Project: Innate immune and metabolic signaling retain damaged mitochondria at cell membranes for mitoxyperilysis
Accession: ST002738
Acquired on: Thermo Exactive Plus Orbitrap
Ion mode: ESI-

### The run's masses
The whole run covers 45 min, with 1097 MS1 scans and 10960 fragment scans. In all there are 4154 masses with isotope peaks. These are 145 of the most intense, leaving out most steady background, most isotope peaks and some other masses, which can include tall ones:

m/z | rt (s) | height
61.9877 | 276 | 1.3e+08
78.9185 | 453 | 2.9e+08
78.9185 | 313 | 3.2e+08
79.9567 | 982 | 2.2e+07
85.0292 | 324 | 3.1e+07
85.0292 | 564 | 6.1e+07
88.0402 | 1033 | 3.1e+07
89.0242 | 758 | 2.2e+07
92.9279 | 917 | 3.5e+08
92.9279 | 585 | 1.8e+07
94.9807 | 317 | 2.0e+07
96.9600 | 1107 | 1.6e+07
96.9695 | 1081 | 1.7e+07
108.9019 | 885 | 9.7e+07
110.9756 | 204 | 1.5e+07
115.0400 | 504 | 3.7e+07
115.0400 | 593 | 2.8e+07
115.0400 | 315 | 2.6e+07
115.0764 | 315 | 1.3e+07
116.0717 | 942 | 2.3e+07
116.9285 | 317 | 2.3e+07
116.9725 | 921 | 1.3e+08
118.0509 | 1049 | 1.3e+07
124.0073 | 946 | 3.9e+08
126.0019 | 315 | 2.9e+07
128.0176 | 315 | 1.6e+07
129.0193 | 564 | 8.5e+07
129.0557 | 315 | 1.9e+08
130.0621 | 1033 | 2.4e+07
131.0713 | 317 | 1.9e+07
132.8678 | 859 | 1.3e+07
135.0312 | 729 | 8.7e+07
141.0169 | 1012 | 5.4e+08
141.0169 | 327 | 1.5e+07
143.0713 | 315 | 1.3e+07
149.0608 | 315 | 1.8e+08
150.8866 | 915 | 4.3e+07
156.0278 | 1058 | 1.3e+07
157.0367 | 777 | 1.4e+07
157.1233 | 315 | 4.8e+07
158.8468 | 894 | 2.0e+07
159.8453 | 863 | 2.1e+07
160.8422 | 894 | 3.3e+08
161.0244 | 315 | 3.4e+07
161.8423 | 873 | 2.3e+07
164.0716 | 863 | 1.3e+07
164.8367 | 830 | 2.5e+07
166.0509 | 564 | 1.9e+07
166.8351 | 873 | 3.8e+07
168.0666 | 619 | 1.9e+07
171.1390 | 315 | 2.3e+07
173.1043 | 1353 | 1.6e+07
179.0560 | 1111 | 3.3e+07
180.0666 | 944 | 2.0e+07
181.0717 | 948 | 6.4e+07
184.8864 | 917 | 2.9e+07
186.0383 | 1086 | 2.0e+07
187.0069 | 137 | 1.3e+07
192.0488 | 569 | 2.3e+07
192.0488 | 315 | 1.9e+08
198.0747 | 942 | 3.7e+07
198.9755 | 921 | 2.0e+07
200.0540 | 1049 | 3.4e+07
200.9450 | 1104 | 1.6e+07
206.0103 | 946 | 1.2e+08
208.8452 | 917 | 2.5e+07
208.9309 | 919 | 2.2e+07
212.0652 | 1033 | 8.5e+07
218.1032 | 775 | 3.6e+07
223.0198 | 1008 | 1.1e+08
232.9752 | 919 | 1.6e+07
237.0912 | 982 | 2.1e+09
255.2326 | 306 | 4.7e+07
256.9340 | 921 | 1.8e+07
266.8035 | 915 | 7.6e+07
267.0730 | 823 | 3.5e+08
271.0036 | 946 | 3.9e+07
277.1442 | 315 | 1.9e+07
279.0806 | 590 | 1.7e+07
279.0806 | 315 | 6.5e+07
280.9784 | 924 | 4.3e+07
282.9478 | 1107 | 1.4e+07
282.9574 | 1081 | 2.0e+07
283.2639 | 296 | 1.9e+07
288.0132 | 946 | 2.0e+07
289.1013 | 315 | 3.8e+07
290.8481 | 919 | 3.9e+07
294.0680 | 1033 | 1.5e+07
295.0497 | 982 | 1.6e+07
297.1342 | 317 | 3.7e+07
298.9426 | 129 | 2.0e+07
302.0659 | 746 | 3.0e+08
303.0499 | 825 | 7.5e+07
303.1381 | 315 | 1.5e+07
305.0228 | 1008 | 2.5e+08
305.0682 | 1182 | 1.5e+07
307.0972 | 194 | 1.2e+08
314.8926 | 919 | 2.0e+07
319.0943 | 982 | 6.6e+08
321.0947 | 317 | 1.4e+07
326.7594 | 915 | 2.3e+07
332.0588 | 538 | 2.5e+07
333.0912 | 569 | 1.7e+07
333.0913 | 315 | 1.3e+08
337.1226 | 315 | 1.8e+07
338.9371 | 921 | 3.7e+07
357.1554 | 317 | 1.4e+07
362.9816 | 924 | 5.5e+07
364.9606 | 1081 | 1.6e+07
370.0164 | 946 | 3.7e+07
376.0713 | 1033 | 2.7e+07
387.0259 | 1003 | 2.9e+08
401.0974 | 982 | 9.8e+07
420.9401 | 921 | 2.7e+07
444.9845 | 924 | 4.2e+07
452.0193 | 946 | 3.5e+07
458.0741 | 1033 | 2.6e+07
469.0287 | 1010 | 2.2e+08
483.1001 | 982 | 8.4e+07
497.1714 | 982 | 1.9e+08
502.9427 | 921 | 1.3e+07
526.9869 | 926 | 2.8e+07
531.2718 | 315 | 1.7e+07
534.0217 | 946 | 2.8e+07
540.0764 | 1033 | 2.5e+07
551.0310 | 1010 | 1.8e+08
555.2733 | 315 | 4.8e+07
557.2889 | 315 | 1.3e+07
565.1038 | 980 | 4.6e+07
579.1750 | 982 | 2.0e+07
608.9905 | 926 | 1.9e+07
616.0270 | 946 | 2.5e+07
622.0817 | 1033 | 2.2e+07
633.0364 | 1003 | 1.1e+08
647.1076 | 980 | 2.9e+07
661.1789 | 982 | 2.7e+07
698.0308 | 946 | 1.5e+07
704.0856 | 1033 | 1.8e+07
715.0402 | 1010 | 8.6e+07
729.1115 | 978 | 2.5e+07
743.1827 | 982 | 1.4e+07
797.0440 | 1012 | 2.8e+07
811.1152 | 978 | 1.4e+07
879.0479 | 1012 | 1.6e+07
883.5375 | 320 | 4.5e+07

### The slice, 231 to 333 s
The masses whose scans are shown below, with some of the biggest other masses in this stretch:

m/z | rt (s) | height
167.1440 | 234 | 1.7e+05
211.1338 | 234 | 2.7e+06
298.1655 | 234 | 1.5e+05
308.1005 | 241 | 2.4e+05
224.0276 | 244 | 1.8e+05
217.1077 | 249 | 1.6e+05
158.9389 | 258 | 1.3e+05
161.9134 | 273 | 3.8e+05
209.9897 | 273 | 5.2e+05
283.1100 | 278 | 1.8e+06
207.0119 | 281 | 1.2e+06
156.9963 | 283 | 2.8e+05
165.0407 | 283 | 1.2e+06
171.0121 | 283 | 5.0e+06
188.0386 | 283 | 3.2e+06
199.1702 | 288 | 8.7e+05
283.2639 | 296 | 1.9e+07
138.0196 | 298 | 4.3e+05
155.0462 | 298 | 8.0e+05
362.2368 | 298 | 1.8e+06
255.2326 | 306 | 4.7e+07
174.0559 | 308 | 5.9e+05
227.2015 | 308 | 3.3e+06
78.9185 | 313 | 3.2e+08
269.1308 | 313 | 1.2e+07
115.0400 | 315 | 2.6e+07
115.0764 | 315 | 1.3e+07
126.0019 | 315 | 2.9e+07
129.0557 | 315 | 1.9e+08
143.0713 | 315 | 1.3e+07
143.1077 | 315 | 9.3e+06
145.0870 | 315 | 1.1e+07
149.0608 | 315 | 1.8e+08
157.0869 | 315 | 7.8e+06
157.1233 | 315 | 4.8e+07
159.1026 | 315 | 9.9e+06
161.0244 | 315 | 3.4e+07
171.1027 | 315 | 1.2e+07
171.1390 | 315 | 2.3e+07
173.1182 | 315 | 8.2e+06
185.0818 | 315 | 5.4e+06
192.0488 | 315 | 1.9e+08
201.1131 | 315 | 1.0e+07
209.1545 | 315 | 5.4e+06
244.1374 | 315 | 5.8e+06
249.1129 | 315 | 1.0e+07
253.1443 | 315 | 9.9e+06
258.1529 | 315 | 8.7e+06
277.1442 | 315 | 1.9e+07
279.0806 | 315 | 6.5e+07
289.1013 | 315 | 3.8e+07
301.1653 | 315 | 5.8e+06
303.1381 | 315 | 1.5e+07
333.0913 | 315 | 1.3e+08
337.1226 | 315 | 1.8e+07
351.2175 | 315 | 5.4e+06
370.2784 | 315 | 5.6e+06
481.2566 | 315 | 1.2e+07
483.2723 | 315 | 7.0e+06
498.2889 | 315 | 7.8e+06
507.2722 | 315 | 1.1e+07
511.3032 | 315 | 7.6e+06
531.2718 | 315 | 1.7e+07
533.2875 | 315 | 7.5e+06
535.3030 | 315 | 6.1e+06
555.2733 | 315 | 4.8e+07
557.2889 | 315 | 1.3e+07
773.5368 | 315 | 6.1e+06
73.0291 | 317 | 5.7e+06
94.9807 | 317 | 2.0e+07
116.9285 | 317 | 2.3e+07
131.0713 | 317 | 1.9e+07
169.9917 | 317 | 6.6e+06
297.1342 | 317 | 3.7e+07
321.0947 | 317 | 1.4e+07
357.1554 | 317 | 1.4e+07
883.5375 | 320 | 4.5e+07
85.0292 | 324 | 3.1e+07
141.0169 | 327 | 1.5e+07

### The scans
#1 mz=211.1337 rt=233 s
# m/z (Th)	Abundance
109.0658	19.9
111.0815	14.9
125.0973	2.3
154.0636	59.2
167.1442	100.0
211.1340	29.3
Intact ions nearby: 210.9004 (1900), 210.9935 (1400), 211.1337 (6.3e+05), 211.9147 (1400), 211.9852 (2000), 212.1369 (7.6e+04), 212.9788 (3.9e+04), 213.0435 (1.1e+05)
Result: Likely formula C12H20O3 ([M-H]-, ion C12H19O3-). (p = 0.99).
Assigned peaks:
  109.0658 C7H9O- (loss of C5H10O2)
  111.0815 C7H11O- (loss of C5H8O2)
  154.0636 C8H10O3-•
  167.1442 C11H19O- (loss of CO2)
  211.1340 C12H19O3- precursor
Possible structures for C12H20O3 [M-H]- (probability):
  2-tert-butyl-5,5-dimethyl-4-oxohex-2-enoic acid, CC(C)(C)C(=O)C=C(C(=O)O)C(C)(C)C 6%
  3,3-bis(2-methylpropyl)oxolane-2,5-dione, CC(C)CC1(CC(C)C)CC(=O)OC1=O 6%
  3,5-ditert-butyl-5-hydroxyfuran-2-one, CC(C)(C)C1=CC(O)(C(C)(C)C)OC1=O 6%
  3,4-ditert-butyloxolane-2,5-dione, CC(C)(C)C1C(=O)OC(=O)C1C(C)(C)C 3%
  none of these 79%

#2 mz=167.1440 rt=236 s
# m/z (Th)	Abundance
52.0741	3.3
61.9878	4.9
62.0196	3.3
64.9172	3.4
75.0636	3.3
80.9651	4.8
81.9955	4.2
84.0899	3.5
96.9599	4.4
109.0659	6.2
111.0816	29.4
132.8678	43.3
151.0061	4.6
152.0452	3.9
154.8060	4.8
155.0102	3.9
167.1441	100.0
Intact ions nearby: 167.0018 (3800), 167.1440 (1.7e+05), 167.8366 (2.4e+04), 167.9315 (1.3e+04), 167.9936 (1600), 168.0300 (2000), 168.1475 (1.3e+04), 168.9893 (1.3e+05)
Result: Comes out with scan 1, which has this ion among its fragments, so it may be a piece formed before the scan. Without that clue: Ion formula probably C11H19O-.

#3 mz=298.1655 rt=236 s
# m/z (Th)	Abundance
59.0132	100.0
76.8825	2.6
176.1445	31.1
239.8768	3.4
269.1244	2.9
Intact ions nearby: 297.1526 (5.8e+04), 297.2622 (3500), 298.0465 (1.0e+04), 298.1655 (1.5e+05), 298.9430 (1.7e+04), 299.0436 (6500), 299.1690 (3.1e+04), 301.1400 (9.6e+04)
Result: Tentative formulas, best first: C15H24NO5-, score 0.83. Top candidate: [M-H]- of C15H25NO5. Under C15H24NO5-: fragments: 176.1445 C12H18N-, 59.0132 C2H3O2-.

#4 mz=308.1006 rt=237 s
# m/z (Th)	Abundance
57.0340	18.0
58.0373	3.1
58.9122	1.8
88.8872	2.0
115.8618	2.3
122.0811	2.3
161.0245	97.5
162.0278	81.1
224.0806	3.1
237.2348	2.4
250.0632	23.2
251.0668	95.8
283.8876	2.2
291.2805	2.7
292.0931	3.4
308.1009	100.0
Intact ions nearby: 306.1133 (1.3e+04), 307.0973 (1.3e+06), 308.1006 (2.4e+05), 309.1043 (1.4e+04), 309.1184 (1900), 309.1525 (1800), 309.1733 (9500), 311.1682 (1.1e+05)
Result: Ion formula C19H15O4-; adduct and structure open. The selected precursor is its M+1 isotope peak.

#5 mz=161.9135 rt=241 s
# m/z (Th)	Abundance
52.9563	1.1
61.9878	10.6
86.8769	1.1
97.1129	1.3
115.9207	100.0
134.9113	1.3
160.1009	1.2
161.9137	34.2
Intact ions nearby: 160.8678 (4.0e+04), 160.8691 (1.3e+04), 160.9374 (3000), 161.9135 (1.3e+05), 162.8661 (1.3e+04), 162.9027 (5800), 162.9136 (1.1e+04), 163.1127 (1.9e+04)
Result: Reads as inorganic or metal-containing ion. (p = 0.65)

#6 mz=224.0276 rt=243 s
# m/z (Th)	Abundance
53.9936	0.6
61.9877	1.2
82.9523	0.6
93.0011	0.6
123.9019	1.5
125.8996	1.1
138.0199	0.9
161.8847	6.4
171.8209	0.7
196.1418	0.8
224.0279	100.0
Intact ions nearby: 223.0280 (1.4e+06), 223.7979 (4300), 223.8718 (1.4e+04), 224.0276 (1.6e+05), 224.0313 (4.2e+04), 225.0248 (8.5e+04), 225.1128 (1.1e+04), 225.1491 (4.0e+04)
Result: Reads as inorganic or metal-containing ion. (p = 0.65)

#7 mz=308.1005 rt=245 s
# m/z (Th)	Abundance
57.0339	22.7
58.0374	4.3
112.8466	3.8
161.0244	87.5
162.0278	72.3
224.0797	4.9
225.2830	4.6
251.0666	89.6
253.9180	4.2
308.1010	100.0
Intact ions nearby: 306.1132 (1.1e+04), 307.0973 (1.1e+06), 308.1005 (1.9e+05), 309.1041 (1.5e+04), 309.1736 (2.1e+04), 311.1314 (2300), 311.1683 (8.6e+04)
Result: Ion formula C19H15O4-; adduct and structure open. The selected precursor is its M+1 isotope peak.

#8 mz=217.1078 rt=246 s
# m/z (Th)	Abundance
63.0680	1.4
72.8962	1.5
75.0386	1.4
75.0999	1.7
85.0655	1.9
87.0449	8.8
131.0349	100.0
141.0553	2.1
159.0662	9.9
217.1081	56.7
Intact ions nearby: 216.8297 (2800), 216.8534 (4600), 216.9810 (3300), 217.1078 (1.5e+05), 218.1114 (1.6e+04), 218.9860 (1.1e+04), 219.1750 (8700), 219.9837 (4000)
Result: Likely formula C10H18O5 ([M-H]-, ion C10H17O5-). (p = 0.97).
Assigned peaks:
  87.0449 C4H7O2- (loss of C6H10O3)
  131.0349 C5H7O4- (loss of C5H10O)
  159.0662 C7H11O4- (loss of C3H6O)
  217.1081 C10H17O5- precursor

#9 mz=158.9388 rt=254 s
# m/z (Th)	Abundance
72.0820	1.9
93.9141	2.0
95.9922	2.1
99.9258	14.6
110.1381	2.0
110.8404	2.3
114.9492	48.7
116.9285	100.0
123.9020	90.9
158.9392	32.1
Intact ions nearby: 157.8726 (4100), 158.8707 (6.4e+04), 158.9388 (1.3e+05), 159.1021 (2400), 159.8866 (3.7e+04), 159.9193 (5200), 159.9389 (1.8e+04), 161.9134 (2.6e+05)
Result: Reads as inorganic or metal-containing ion. (p = 0.80)

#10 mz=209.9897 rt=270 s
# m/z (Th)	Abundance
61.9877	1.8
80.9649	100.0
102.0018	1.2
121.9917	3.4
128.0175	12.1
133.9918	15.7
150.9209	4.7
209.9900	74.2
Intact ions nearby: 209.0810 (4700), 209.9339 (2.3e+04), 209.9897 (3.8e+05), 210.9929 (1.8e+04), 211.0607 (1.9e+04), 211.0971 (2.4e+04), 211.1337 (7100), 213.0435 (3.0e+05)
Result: Likely formula C5H9NO4S2 ([M-H]-, ion C5H8NO4S2-). (p = 0.99).
Assigned peaks:
  80.9649 HO3S- (loss of C5H7NOS)
  128.0175 C5H6NOS- (loss of H2O3S)
  133.9918 C3H4NO3S- (loss of C2H4OS)
  209.9900 C5H8NO4S2- precursor

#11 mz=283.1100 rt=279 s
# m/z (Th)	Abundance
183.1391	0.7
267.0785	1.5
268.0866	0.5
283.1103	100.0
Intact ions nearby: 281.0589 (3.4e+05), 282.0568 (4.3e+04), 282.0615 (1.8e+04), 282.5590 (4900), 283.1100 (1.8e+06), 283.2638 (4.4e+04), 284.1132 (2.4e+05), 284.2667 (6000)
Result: Ion formula probably C14H20O4P-. (p = 0.62).
Assigned peaks:
  267.0785 C13H16O4P- (loss of CH4)
  268.0866 C13H17O4P-•
  283.1103 C14H20O4P- precursor
Possible structures for C14H21O4P [M-H]- (probability):
  CC(C)(C)c1cc2c(c(C(C)(C)C)c1)OP(=O)(O)O2 35%
  none of these 65%

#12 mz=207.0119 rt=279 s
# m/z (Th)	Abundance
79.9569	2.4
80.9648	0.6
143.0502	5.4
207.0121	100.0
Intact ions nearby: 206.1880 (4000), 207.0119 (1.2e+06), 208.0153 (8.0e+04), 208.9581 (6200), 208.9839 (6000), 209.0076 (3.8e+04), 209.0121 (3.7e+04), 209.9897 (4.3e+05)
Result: Likely formula C10H8O3S ([M-H]-, ion C10H7O3S-). (p = 1.00).
Assigned peaks:
  80.9648 HO3S- (loss of C10H6)
  143.0502 C10H7O- (loss of O2S)
  207.0121 C10H7O3S- precursor

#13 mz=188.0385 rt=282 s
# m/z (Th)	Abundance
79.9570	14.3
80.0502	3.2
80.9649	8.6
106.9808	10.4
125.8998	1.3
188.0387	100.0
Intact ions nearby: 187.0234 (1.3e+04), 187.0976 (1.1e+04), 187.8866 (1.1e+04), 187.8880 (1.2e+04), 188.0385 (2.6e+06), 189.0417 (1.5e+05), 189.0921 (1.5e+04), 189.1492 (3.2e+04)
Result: Ion formula C7H10NO3S-; adduct and structure open. (p = 1.00).
Assigned peaks:
  80.0502 C5H6N- (loss of C2H4O3S)
  80.9649 HO3S- (loss of C7H9N)
  106.9808 C2H3O3S- (loss of C5H7N)
  188.0387 C7H10NO3S- precursor

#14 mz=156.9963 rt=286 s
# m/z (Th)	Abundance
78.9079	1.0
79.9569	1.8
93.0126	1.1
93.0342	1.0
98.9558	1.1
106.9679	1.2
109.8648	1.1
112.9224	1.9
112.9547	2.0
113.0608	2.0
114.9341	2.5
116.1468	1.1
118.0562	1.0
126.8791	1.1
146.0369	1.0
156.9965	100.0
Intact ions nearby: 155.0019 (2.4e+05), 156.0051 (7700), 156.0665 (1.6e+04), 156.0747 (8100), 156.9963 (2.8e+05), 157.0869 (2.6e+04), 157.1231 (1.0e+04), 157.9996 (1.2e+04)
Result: Ion formula probably C6H5O3S-.

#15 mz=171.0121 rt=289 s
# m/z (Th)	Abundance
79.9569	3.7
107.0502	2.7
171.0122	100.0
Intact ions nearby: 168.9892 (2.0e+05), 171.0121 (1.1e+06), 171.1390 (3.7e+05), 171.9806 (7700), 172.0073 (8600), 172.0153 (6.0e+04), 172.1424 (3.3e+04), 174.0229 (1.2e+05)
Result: Likely p-Toluenesulfonic acid, Cc1ccc(S(=O)(=O)O)cc1 (C7H8O3S, [M-H]-). (p = 0.88).
Assigned peaks:
  107.0502 C7H7O- (loss of O2S)
  171.0122 C7H7O3S- precursor
Possible structures for C7H8O3S [M-H]- (probability):
  p-Toluenesulfonic acid, Cc1ccc(S(=O)(=O)O)cc1 88%
  2-Methylbenzenesulfonic acid, Cc1ccccc1S(=O)(=O)O 5%
  none of these 7%

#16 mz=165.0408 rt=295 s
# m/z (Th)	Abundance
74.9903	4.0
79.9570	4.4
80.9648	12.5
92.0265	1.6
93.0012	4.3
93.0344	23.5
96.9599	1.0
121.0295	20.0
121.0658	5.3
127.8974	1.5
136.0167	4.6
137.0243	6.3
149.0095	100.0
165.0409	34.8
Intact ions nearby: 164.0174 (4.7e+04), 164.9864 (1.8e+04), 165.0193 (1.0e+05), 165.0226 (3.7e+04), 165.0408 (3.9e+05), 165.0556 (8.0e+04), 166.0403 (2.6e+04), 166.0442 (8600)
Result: Not annotated.

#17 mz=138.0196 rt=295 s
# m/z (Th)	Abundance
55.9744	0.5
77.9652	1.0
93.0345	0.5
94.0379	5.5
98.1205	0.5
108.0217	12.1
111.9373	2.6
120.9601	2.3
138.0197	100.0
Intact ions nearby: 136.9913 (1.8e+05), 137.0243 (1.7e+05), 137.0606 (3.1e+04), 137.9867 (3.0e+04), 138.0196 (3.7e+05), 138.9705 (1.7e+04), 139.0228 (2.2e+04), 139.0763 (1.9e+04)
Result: Likely formula C6H5NO3 ([M-H]-, ion C6H4NO3-).

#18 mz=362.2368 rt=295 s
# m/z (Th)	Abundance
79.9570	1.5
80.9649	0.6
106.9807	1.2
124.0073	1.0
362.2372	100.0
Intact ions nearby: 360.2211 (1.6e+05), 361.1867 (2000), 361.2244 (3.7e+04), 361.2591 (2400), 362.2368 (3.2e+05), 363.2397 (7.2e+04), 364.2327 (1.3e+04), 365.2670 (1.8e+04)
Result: Likely Tau-C16:0, CCCCCCCCCCCCCCCC(=O)NCCS(=O)(=O)O or a close isomer (C18H37NO4S, [M-H]-). (p = 0.81).
Assigned peaks:
  80.9649 HO3S-
  106.9807 C2H3O3S-
  124.0073 C2H6NO3S-
  362.2372 C18H36NO4S- precursor

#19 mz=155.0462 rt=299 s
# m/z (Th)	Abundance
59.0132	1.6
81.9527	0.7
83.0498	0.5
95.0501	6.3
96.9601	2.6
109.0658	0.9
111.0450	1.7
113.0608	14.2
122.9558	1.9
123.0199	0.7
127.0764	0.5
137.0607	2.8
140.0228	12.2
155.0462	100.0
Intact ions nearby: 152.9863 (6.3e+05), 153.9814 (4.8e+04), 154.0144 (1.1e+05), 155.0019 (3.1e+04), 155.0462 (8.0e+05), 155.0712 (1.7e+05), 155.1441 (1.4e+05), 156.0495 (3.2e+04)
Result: Likely formula C6H8N2O3 ([M-H]-, ion C6H7N2O3-).

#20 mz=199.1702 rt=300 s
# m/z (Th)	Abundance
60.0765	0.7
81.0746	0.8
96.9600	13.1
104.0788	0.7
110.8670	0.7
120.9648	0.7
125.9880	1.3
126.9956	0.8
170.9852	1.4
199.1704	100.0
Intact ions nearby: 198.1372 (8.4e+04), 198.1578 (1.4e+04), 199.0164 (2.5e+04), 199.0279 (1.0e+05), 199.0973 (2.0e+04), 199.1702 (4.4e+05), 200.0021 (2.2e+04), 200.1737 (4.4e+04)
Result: Ion formula probably C12H23O2-.

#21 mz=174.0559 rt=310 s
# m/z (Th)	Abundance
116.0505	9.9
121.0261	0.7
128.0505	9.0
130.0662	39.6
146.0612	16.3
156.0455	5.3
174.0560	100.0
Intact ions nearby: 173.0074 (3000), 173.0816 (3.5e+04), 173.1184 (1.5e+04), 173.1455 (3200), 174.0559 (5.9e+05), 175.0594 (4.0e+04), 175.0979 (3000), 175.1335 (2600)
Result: Ion formula C10H8NO2-; adduct and structure open. (p = 1.00). Class: Indoles and derivatives.
Assigned peaks:
  116.0505 C8H6N- (loss of C2H2O2)
  128.0505 C9H6N- (loss of CH2O2)
  130.0662 C9H8N- (loss of CO2)
  146.0612 C9H8NO- (loss of CO)
  156.0455 C10H6NO- (loss of H2O)
  174.0560 C10H8NO2- precursor

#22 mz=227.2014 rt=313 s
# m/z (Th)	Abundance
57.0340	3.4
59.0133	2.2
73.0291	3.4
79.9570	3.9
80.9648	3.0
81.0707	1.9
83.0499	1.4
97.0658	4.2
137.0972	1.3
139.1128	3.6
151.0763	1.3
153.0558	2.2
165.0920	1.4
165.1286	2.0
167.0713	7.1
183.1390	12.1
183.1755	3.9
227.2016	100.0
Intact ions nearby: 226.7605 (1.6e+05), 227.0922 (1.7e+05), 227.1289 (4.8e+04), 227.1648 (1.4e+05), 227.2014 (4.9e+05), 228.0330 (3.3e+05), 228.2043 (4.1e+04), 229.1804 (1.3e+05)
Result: Ion formula C14H27O2-; adduct and structure open. (p = 0.94).
Assigned peaks:
  57.0340 C3H5O- (loss of C11H22O)
  59.0133 C2H3O2- (loss of C12H24)
  73.0291 C3H5O2- (loss of C11H22)
  81.0707 C6H9- (loss of C8H18O2)
  83.0499 C5H7O- (loss of C9H20O)
  97.0658 C6H9O- (loss of C8H18O)
  139.1128 C9H15O- (loss of C5H12O)
  165.1286 C11H17O-
  183.1390 C11H19O2- (loss of C3H8)
  183.1755 C12H23O- (loss of C2H4O)
  227.2016 C14H27O2- precursor

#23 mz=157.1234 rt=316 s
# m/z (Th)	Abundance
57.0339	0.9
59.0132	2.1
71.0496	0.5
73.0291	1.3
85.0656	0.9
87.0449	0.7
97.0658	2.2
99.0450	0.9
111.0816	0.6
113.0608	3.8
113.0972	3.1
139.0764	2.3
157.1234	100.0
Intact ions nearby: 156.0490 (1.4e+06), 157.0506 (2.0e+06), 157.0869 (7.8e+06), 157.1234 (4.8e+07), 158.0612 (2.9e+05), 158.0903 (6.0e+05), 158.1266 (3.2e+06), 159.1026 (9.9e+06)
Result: Likely formula C9H18O2 ([M-H]-, ion C9H17O2-). (p = 0.98). Class: Fatty Acyls.
Assigned peaks:
  57.0339 C3H5O- (loss of C6H12O)
  59.0132 C2H3O2- (loss of C7H14)
  71.0496 C4H7O- (loss of C5H10O)
  73.0291 C3H5O2- (loss of C6H12)
  85.0656 C5H9O- (loss of C4H8O)
  87.0449 C4H7O2- (loss of C5H10)
  97.0658 C6H9O- (loss of C3H8O)
  99.0450 C5H7O2- (loss of C4H10)
  111.0816 C7H11O- (loss of C2H6O)
  113.0608 C6H9O2- (loss of C3H8)
  113.0972 C7H13O- (loss of C2H4O)
  157.1234 C9H17O2- precursor
Possible structures for C9H18O2 [M-H]- (probability):
  Perlargonic acid, CCCCCCCCC(=O)O 6%
  3,4,5-trimethylhexanoic acid, CC(C)C(C)C(C)CC(=O)O 5%
  2-ethylheptanoic acid, CCCCCC(CC)C(=O)O 5%
  4-methyl-3-propan-2-ylpentanoic acid, CC(C)C(CC(=O)O)C(C)C 4%
  3,5,5-trimethyl-hexanoic acid, CC(CC(=O)O)CC(C)(C)C 4%
  none of these 76%

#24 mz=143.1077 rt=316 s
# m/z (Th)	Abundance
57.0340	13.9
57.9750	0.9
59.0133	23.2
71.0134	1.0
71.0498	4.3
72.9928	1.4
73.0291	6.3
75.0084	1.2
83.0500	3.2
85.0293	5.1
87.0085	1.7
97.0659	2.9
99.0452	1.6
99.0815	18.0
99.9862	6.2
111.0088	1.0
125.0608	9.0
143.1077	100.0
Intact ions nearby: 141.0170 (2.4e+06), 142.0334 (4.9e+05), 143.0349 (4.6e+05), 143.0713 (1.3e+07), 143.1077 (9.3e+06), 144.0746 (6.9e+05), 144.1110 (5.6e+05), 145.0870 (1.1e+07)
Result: Likely formula C8H16O2 ([M-H]-, ion C8H15O2-). (p = 0.96).
Assigned peaks:
  57.0340 C3H5O- (loss of C5H10O)
  59.0133 C2H3O2- (loss of C6H12)
  71.0134 C3H3O2- (loss of C5H12)
  71.0498 C4H7O- (loss of C4H8O)
  73.0291 C3H5O2- (loss of C5H10)
  83.0500 C5H7O- (loss of C3H8O)
  85.0293 C4H5O2- (loss of C4H10)
  97.0659 C6H9O- (loss of C2H6O)
  99.0452 C5H7O2- (loss of C3H8)
  99.0815 C6H11O- (loss of C2H4O)
  143.1077 C8H15O2- precursor
Possible structures for C8H16O2 [M-H]- (probability):
  Valproic acid, CCCC(CCC)C(=O)O 23%
  2-Ethylhexanoic acid, CCCCC(CC)C(=O)O 6%
  2,3,4-Trimethylpentanoic acid, CC(C)C(C)C(C)C(=O)O 5%
  2,2-dimethyl-hexanoic acid, CCCCC(C)(C)C(=O)O 3%
  none of these 63%

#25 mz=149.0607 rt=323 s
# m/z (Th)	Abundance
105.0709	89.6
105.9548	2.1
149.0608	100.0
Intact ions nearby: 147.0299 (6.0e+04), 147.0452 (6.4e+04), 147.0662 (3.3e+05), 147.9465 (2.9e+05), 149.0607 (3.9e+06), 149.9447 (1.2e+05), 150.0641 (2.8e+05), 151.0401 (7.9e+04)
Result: Likely formula C9H10O2 ([M-H]-, ion C9H9O2-). (p = 0.93).
Assigned peaks:
  105.0709 C8H9- (loss of CO2)
  149.0608 C9H9O2- precursor

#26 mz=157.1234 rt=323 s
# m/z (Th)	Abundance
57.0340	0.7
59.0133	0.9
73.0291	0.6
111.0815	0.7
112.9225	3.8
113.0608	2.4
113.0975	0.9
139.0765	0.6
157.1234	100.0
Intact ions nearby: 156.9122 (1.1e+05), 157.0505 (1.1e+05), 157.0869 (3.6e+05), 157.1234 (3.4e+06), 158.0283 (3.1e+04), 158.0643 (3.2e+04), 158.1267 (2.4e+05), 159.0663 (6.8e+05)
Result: Likely formula C9H18O2 ([M-H]-, ion C9H17O2-). (p = 0.99). Class: Fatty Acyls.
Assigned peaks:
  57.0340 C3H5O- (loss of C6H12O)
  59.0133 C2H3O2- (loss of C7H14)
  73.0291 C3H5O2- (loss of C6H12)
  111.0815 C7H11O- (loss of C2H6O)
  113.0608 C6H9O2- (loss of C3H8)
  113.0975 C7H13O- (loss of C2H4O)
  157.1234 C9H17O2- precursor
Possible structures for C9H18O2 [M-H]- (probability):
  Heptyl acetate, CCCCCCCOC(C)=O 6%
  3,4,5-trimethylhexanoic acid, CC(C)C(C)C(C)CC(=O)O 5%
  4-methyl-3-propan-2-ylpentanoic acid, CC(C)C(CC(=O)O)C(C)C 5%
  Perlargonic acid, CCCCCCCCC(=O)O 4%
  none of these 80%

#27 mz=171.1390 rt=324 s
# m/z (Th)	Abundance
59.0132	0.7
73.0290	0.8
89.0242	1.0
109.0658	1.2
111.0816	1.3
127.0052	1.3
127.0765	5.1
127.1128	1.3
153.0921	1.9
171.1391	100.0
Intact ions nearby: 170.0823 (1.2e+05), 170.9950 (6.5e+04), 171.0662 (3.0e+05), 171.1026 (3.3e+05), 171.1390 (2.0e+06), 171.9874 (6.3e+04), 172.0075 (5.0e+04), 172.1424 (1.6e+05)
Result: Likely formula C10H20O2 ([M-H]-, ion C10H19O2-). (p = 0.97).
Assigned peaks:
  59.0132 C2H3O2- (loss of C8H16)
  73.0290 C3H5O2- (loss of C7H14)
  109.0658 C7H9O-
  111.0816 C7H11O- (loss of C3H8O)
  127.0765 C7H11O2- (loss of C3H8)
  127.1128 C8H15O- (loss of C2H4O)
  171.1391 C10H19O2- precursor

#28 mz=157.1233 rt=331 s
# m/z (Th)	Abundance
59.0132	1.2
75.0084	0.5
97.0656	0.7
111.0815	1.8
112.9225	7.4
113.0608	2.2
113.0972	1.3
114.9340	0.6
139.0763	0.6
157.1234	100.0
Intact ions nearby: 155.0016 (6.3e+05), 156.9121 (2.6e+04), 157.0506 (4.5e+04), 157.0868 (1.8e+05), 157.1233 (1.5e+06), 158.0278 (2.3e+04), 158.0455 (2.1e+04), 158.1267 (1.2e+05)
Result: Likely formula C9H18O2 ([M-H]-, ion C9H17O2-).

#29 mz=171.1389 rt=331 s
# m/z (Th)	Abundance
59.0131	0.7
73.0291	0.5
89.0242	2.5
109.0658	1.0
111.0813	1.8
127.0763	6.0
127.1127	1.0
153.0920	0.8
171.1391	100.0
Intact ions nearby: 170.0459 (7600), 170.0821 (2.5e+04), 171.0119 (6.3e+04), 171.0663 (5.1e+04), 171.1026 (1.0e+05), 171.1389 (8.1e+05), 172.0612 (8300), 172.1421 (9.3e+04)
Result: Likely formula C10H20O2 ([M-H]-, ion C10H19O2-). (p = 0.97).
Assigned peaks:
  59.0131 C2H3O2- (loss of C8H16)
  73.0291 C3H5O2- (loss of C7H14)
  109.0658 C7H9O-
  111.0813 C7H11O- (loss of C3H8O)
  127.0763 C7H11O2- (loss of C3H8)
  127.1127 C8H15O- (loss of C2H4O)
  171.1391 C10H19O2- precursor

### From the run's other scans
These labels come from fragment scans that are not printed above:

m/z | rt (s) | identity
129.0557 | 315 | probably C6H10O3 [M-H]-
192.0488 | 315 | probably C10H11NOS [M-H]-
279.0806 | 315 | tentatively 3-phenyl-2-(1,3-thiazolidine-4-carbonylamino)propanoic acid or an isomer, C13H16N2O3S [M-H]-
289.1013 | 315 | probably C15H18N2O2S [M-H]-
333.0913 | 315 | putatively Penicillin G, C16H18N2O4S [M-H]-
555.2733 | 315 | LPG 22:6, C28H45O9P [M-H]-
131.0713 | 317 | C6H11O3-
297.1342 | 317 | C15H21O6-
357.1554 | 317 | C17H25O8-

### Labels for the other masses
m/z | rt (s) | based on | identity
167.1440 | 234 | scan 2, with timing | C11H19O-, probably an in-source fragment of the molecule that gives 211.1338 (C12H20O3)
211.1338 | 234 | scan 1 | probably C12H20O3 [M-H]-
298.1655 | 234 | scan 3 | unknown
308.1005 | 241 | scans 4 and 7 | perhaps an isotope peak of C19H15O4-
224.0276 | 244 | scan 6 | probably an inorganic or metal-containing ion
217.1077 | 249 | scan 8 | probably C10H18O5 [M-H]-
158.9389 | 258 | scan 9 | probably an inorganic or metal-containing ion
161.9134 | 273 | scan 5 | probably an inorganic or metal-containing ion
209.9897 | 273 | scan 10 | probably C5H9NO4S2 [M-H]-
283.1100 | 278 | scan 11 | tentatively C14H20O4P-
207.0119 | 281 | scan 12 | probably C10H8O3S [M-H]-
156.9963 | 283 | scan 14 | tentatively C6H5O3S-
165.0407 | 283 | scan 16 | unknown
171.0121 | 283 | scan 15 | likely p-Toluenesulfonic acid, C7H8O3S [M-H]-, usually a lab contaminant
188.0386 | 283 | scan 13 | C7H10NO3S-
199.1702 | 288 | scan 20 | tentatively C12H23O2-
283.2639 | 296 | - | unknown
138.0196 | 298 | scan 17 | probably C6H5NO3 [M-H]-
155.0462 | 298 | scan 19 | probably C6H8N2O3 [M-H]-
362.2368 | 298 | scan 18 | likely Tau-C16:0 or an isomer, C18H37NO4S [M-H]-
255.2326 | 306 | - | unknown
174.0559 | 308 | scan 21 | C10H8NO2-
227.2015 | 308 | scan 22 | C14H27O2-
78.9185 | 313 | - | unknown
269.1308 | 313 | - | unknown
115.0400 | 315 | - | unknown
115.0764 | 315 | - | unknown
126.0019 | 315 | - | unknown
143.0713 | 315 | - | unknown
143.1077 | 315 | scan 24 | probably C8H16O2 [M-H]-
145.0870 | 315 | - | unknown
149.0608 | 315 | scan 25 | probably C9H10O2 [M-H]-
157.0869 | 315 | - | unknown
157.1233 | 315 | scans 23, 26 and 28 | probably C9H18O2 [M-H]-
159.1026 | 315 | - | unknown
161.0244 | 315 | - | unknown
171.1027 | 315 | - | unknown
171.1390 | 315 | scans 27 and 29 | probably C10H20O2 [M-H]-
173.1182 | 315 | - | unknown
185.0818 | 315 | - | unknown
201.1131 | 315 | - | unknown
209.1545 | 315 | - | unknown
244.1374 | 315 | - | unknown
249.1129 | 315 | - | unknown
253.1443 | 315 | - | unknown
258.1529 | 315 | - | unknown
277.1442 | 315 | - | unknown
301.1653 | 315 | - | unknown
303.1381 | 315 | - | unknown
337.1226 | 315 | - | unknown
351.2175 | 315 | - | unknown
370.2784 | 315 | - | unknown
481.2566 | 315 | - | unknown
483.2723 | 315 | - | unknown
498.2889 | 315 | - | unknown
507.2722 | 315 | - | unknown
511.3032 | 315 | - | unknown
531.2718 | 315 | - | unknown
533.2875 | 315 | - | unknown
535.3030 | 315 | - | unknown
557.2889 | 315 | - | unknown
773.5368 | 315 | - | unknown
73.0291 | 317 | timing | probably an in-source fragment of the molecule that gives 157.1233 (C9H18O2)
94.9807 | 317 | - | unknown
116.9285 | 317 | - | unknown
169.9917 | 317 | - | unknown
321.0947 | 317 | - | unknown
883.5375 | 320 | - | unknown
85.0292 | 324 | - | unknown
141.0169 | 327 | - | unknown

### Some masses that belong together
- At 234 s, 2 masses probably come from one molecule, C12H20O3: 211.1338 [M-H]- and 167.1440 fragment.
- At 315 s, 2 masses probably come from one molecule, C9H18O2: 157.1233 [M-H]- and 73.0291 fragment.